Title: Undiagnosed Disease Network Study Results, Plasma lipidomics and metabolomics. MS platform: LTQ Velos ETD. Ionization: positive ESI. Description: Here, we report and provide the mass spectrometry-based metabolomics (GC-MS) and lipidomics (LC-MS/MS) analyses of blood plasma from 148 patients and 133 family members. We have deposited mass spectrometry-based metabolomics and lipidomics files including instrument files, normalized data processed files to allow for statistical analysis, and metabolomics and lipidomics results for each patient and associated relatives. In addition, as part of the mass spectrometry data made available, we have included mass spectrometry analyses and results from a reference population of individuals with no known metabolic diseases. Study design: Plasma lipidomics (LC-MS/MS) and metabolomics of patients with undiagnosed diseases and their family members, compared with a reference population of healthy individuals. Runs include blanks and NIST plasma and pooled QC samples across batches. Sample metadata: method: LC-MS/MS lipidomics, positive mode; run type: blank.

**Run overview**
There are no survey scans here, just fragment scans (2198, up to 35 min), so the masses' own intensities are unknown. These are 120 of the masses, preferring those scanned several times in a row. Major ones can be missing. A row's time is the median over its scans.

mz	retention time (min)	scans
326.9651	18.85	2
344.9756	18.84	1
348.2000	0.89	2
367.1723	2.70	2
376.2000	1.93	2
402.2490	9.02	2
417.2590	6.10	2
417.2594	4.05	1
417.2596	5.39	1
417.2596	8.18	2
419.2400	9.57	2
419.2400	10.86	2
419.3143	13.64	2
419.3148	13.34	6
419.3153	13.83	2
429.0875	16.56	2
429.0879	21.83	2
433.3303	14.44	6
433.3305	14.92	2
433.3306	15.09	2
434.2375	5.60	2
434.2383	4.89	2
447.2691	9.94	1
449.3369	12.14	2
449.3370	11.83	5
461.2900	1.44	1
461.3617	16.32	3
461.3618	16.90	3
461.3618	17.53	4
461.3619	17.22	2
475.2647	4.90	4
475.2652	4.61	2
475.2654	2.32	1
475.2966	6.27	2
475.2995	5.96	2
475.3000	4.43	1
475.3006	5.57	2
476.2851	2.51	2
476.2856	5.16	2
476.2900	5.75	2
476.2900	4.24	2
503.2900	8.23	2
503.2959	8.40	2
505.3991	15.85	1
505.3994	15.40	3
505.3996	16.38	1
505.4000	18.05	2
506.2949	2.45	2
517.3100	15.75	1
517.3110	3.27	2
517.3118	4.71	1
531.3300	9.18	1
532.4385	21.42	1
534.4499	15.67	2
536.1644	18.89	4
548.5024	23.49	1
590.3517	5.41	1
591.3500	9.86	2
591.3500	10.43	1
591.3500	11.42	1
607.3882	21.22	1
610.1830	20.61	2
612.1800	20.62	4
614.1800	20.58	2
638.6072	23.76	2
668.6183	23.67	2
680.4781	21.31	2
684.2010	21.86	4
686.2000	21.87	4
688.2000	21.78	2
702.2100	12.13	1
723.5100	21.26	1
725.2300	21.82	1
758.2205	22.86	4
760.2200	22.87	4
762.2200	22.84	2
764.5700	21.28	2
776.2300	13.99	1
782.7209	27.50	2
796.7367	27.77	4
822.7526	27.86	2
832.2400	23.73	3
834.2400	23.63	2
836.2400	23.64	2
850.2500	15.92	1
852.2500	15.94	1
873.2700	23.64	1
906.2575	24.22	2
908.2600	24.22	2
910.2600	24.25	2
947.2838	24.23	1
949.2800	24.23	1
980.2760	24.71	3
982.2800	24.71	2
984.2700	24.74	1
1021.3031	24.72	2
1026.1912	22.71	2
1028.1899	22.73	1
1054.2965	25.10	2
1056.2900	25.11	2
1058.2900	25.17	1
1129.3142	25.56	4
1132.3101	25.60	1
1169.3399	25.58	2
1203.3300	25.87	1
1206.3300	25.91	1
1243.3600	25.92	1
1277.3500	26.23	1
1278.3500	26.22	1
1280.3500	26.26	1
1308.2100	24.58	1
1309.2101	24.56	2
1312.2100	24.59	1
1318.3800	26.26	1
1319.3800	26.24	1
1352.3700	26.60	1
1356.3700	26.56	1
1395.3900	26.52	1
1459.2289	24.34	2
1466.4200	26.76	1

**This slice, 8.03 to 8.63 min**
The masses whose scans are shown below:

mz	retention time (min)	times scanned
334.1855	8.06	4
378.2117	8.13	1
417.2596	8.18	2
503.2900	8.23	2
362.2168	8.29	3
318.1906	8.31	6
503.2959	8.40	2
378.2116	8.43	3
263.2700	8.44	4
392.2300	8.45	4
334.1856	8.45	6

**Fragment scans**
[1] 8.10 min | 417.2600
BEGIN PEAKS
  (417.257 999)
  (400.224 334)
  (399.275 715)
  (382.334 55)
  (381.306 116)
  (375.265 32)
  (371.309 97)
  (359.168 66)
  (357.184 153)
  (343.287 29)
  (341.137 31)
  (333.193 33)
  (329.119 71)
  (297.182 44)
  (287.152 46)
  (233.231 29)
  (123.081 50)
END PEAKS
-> Best ion formula, uncertain: C18H42O8P+. This ion alone may not settle the call.

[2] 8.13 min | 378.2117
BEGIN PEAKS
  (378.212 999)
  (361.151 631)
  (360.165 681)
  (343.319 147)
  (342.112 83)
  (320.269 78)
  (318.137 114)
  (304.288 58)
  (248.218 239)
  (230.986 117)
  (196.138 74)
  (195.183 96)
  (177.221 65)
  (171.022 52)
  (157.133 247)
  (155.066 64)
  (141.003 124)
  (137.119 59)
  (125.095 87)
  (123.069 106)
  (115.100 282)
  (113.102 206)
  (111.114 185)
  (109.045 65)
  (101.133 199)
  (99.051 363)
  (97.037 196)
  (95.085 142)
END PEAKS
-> Best ion formula, uncertain: C17H32NO8+. A better scan would help confirm this.

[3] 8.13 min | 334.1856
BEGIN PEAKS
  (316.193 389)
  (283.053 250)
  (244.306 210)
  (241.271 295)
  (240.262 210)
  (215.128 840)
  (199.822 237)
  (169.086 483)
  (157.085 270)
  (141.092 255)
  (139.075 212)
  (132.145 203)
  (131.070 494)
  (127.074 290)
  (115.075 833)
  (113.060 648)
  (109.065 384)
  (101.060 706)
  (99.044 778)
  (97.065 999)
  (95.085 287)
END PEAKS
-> Best ion formula, uncertain: C15H28NO7+. A better scan would help confirm this. Estimated probability 0.87.
Assigned peaks: 95.085 C7H11+ | 97.065 C6H9O+ | 99.044 C5H7O2+ | 101.060 C5H9O2+ | 109.065 C7H9O+ | 113.060 C6H9O2+ | 115.075 C6H11O2+ | 127.074 C7H11O2+ | 131.070 C6H11O3+ | 139.075 C8H11O2+ | 141.092 C8H13O2+ | 157.085 C8H13O3+ | 169.086 C9H13O3+ | 215.128 C11H19O4+

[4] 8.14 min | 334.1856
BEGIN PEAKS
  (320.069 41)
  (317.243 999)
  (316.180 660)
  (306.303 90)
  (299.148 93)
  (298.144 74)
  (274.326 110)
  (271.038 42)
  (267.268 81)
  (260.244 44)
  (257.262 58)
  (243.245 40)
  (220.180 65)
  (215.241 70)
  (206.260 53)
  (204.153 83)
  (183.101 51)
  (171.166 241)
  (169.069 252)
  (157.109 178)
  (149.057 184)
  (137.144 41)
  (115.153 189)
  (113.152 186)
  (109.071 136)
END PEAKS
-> Best ion formula, uncertain: C15H28NO7+. A better scan would help confirm this.

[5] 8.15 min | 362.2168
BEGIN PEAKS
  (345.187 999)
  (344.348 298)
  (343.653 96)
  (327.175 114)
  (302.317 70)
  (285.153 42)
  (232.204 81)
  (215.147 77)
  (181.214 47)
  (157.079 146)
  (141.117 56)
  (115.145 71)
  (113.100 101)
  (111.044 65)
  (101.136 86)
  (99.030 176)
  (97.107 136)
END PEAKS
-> The ion is C17H32NO7+. A better scan would help confirm this.

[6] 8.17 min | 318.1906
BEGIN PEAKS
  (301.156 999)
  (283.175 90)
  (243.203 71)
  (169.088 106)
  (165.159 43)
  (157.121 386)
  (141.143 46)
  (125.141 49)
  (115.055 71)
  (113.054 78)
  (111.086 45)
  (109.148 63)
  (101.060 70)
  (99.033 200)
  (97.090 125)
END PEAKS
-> The ion is C15H28NO6+. A better scan would help confirm this.

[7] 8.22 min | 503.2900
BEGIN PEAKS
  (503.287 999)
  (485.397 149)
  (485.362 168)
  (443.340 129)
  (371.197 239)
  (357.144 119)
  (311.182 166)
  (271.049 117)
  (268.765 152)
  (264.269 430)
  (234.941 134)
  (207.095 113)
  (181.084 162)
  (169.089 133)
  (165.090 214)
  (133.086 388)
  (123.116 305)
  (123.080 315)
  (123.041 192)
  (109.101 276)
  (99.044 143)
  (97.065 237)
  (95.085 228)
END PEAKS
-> The ion is C24H49KO6P+. This ion alone may not settle the call. Estimated probability 0.91.
Assigned peaks: 95.085 C7H11+ | 97.065 C6H9O+ | 99.044 C5H7O2+ | 109.101 C8H13+ | 123.080 C8H11O+ | 123.116 C9H15+ | 165.090 C10H13O2+ | 271.049 C10H17KO4P+ | 371.197 C21H32KO3+ | 503.287 C24H49KO6P+ (precursor)

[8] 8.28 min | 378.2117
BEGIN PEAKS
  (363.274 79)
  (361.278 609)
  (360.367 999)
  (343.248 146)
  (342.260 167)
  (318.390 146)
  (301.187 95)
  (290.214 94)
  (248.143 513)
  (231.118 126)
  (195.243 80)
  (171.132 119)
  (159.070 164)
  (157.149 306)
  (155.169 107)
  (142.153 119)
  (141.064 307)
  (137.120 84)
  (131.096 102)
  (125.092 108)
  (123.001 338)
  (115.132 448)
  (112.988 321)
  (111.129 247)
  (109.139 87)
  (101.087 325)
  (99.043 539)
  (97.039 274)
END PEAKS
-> Best ion formula, uncertain: C17H32NO8+. A better scan would help confirm this.

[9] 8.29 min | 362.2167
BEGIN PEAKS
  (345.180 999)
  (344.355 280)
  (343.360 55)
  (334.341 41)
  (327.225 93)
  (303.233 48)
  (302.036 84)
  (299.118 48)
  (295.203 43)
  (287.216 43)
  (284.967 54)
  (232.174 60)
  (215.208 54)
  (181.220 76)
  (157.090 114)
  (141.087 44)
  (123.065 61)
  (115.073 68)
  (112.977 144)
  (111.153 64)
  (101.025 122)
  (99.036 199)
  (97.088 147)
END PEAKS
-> The ion is C17H32NO7+. A better scan would help confirm this.

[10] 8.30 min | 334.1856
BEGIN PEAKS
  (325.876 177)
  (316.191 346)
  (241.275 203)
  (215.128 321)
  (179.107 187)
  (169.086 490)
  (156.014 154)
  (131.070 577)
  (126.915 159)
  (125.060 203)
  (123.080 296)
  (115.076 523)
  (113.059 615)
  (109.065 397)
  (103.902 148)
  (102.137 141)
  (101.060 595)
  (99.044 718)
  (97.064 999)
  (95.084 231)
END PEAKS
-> Best ion formula, uncertain: C15H28NO7+. This spectrum alone may not be enough to confirm it. Estimated probability 0.78.
Assigned peaks: 95.084 C7H11+ | 97.064 C6H9O+ | 99.044 C5H7O2+ | 101.060 C5H9O2+ | 109.065 C7H9O+ | 113.059 C6H9O2+ | 115.076 C6H11O2+ | 123.080 C8H11O+ | 125.060 C7H9O2+ | 131.070 C6H11O3+ | 156.014 C2H6NO7+ | 169.086 C9H13O3+ | 179.107 C11H15O2+ | 215.128 C11H19O4+

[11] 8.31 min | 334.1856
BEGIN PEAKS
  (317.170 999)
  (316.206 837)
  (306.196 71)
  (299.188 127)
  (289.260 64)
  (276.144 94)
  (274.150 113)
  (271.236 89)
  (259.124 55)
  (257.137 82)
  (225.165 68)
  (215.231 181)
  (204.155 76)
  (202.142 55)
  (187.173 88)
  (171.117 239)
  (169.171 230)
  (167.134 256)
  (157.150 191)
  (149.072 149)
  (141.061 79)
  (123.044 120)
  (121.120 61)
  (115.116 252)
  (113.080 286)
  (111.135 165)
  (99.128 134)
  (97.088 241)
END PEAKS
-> Low-mass fragments fit 171.117 C13H15+, 169.171 C10H21N2+. No formula scored well. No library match.

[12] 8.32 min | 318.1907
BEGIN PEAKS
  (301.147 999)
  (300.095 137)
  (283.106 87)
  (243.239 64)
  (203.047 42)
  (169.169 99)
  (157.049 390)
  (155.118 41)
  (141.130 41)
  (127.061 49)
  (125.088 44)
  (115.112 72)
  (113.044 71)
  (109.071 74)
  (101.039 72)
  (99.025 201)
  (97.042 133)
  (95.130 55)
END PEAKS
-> The ion is C15H28NO6+. A better scan would help confirm this. Some main peaks are unassigned, so the spectrum may be mixed.

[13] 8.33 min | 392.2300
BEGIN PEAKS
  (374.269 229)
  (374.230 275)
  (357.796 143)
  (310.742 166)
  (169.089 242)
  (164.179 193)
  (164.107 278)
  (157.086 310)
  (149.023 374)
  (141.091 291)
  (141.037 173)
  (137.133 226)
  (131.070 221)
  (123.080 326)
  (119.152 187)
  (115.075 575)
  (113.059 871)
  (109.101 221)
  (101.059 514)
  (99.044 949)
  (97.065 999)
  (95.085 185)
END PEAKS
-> Best ion formula, uncertain: C18H34NO8+. Estimated probability 0.64.
Assigned peaks: 95.085 C7H11+ | 97.065 C6H9O+ | 99.044 C5H7O2+ | 101.059 C5H9O2+ | 109.101 C8H13+ | 113.059 C6H9O2+ | 115.075 C6H11O2+ | 123.080 C8H11O+ | 131.070 C6H11O3+ | 137.133 C10H17+ | 141.091 C8H13O2+ | 149.023 C8H5O3+ | 157.086 C8H13O3+ | 164.107 C10H14NO+ | 169.089 C12H11N+•

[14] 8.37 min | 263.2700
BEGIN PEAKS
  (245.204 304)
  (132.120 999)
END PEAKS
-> Best ion formula, uncertain: C14H35N2O2+. A better scan would help confirm this. Some main peaks are unassigned, so the spectrum may be mixed.

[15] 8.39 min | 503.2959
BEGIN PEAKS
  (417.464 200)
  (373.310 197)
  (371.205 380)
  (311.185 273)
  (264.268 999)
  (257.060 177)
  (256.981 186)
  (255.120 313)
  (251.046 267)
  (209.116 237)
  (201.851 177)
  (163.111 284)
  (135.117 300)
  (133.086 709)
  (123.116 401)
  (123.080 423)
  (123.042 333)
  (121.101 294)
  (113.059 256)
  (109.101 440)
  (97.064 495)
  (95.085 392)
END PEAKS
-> Low-mass fragments fit 135.117 C10H15+, 123.116 C9H15+, 121.101 C9H13+, 109.101 C8H13+, 95.085 C7H11+. Formula candidates: C24H43N2O9+ 0.26. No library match.

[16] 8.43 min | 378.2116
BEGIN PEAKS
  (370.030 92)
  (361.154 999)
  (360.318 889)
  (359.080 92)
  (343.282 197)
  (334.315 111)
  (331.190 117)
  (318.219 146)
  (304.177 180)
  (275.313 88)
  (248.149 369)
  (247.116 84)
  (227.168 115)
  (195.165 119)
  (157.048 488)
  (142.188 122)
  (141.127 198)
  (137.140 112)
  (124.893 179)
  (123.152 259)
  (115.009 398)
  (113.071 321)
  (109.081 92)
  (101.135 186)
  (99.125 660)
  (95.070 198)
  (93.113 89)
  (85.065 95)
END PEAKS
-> Low-mass fragments fit 113.071 C5H9N2O+, 85.065 C5H9O+. No formula scored well. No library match.

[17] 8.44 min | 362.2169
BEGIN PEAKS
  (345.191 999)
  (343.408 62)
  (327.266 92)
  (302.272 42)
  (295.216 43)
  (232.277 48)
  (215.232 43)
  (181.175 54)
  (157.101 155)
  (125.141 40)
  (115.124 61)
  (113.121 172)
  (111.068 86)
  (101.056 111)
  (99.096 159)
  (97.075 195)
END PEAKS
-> Ion C17H32NO7+, likely [M+NH4]+ of C17H28O7; structure open. A better scan would help confirm this. Estimated probability 0.75.
Assigned peaks: 157.101 C12H13+ | 345.191 C17H29O7+

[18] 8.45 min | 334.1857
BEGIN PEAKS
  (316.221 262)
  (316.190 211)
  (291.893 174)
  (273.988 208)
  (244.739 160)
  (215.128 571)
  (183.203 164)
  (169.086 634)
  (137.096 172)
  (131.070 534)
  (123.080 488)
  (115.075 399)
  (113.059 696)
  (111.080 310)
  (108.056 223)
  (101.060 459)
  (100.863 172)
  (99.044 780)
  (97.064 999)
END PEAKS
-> Best ion formula, uncertain: C15H28NO7+. This spectrum alone may not be enough to confirm it. Estimated probability 0.79.
Assigned peaks: 97.064 C6H9O+ | 99.044 C5H7O2+ | 101.060 C5H9O2+ | 108.056 C7H8O+• | 111.080 C7H11O+ | 113.059 C6H9O2+ | 115.075 C6H11O2+ | 123.080 C8H11O+ | 131.070 C6H11O3+ | 137.096 C9H13O+ | 169.086 C9H13O3+ | 215.128 C11H19O4+

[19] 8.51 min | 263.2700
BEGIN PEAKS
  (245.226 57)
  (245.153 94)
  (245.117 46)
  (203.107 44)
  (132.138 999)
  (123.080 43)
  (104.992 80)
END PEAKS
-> Best ion formula, uncertain: C14H35N2O2+. Estimated probability 0.74.
Assigned peaks: 132.138 C7H18NO+

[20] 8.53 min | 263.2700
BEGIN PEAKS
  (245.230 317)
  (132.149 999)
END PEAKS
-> Best ion formula, uncertain: C14H35N2O2+. A better scan would help confirm this. Some main peaks are unassigned, so the spectrum may be mixed.

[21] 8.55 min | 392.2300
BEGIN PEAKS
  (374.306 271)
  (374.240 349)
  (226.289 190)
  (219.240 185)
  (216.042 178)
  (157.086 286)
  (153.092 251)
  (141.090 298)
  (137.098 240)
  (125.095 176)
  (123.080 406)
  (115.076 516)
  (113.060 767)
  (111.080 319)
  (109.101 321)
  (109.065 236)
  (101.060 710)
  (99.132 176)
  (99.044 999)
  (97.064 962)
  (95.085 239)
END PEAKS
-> Best ion formula, uncertain: C18H34NO8+. Estimated probability 0.64.
Assigned peaks: 95.085 C7H11+ | 97.064 C6H9O+ | 99.044 C5H7O2+ | 101.060 C5H9O2+ | 109.065 C7H9O+ | 109.101 C8H13+ | 111.080 C7H11O+ | 113.060 C6H9O2+ | 115.076 C6H11O2+ | 123.080 C8H11O+ | 125.095 C8H13O+ | 141.090 C8H13O2+ | 157.086 C8H13O3+

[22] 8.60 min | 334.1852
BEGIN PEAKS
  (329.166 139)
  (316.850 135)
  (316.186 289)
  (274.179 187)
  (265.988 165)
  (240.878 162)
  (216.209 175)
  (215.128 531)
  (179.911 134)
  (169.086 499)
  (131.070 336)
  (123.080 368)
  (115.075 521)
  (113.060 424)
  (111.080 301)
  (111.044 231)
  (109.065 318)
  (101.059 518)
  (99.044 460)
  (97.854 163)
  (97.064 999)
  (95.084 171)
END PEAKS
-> Best ion formula, uncertain: C15H28NO7+. A better scan would help confirm this. Estimated probability 0.87.
Assigned peaks: 95.084 C7H11+ | 97.064 C6H9O+ | 99.044 C5H7O2+ | 101.059 C5H9O2+ | 109.065 C7H9O+ | 111.044 C6H7O2+ | 111.080 C7H11O+ | 113.060 C6H9O2+ | 115.075 C6H11O2+ | 123.080 C8H11O+ | 131.070 C6H11O3+ | 169.086 C9H13O3+ | 215.128 C11H19O4+

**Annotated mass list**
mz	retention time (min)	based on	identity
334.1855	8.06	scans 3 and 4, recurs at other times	tentatively C15H28NO7+ (perhaps background, or a peak's tail)
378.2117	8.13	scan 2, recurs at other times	tentatively C17H32NO8+ (perhaps background, or a peak's tail)
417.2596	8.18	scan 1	tentatively C18H42O8P+
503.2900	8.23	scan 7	probably C24H49KO6P+
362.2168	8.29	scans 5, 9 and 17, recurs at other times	probably C17H28O7 [M+NH4]+ (perhaps background, or a peak's tail)
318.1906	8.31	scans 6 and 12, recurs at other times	probably C15H28NO6+ (perhaps background, or a peak's tail)
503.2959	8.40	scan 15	unlabelled
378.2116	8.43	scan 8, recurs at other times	tentatively C17H32NO8+ (perhaps background, or a peak's tail)
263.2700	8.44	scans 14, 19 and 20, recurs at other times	tentatively C14H35N2O2+ (the spectrum may be mixed) (perhaps background, or a peak's tail)
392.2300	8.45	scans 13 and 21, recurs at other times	tentatively C18H34NO8+ (perhaps background, or a peak's tail)
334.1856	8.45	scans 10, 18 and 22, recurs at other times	tentatively C15H28NO7+ (perhaps background, or a peak's tail)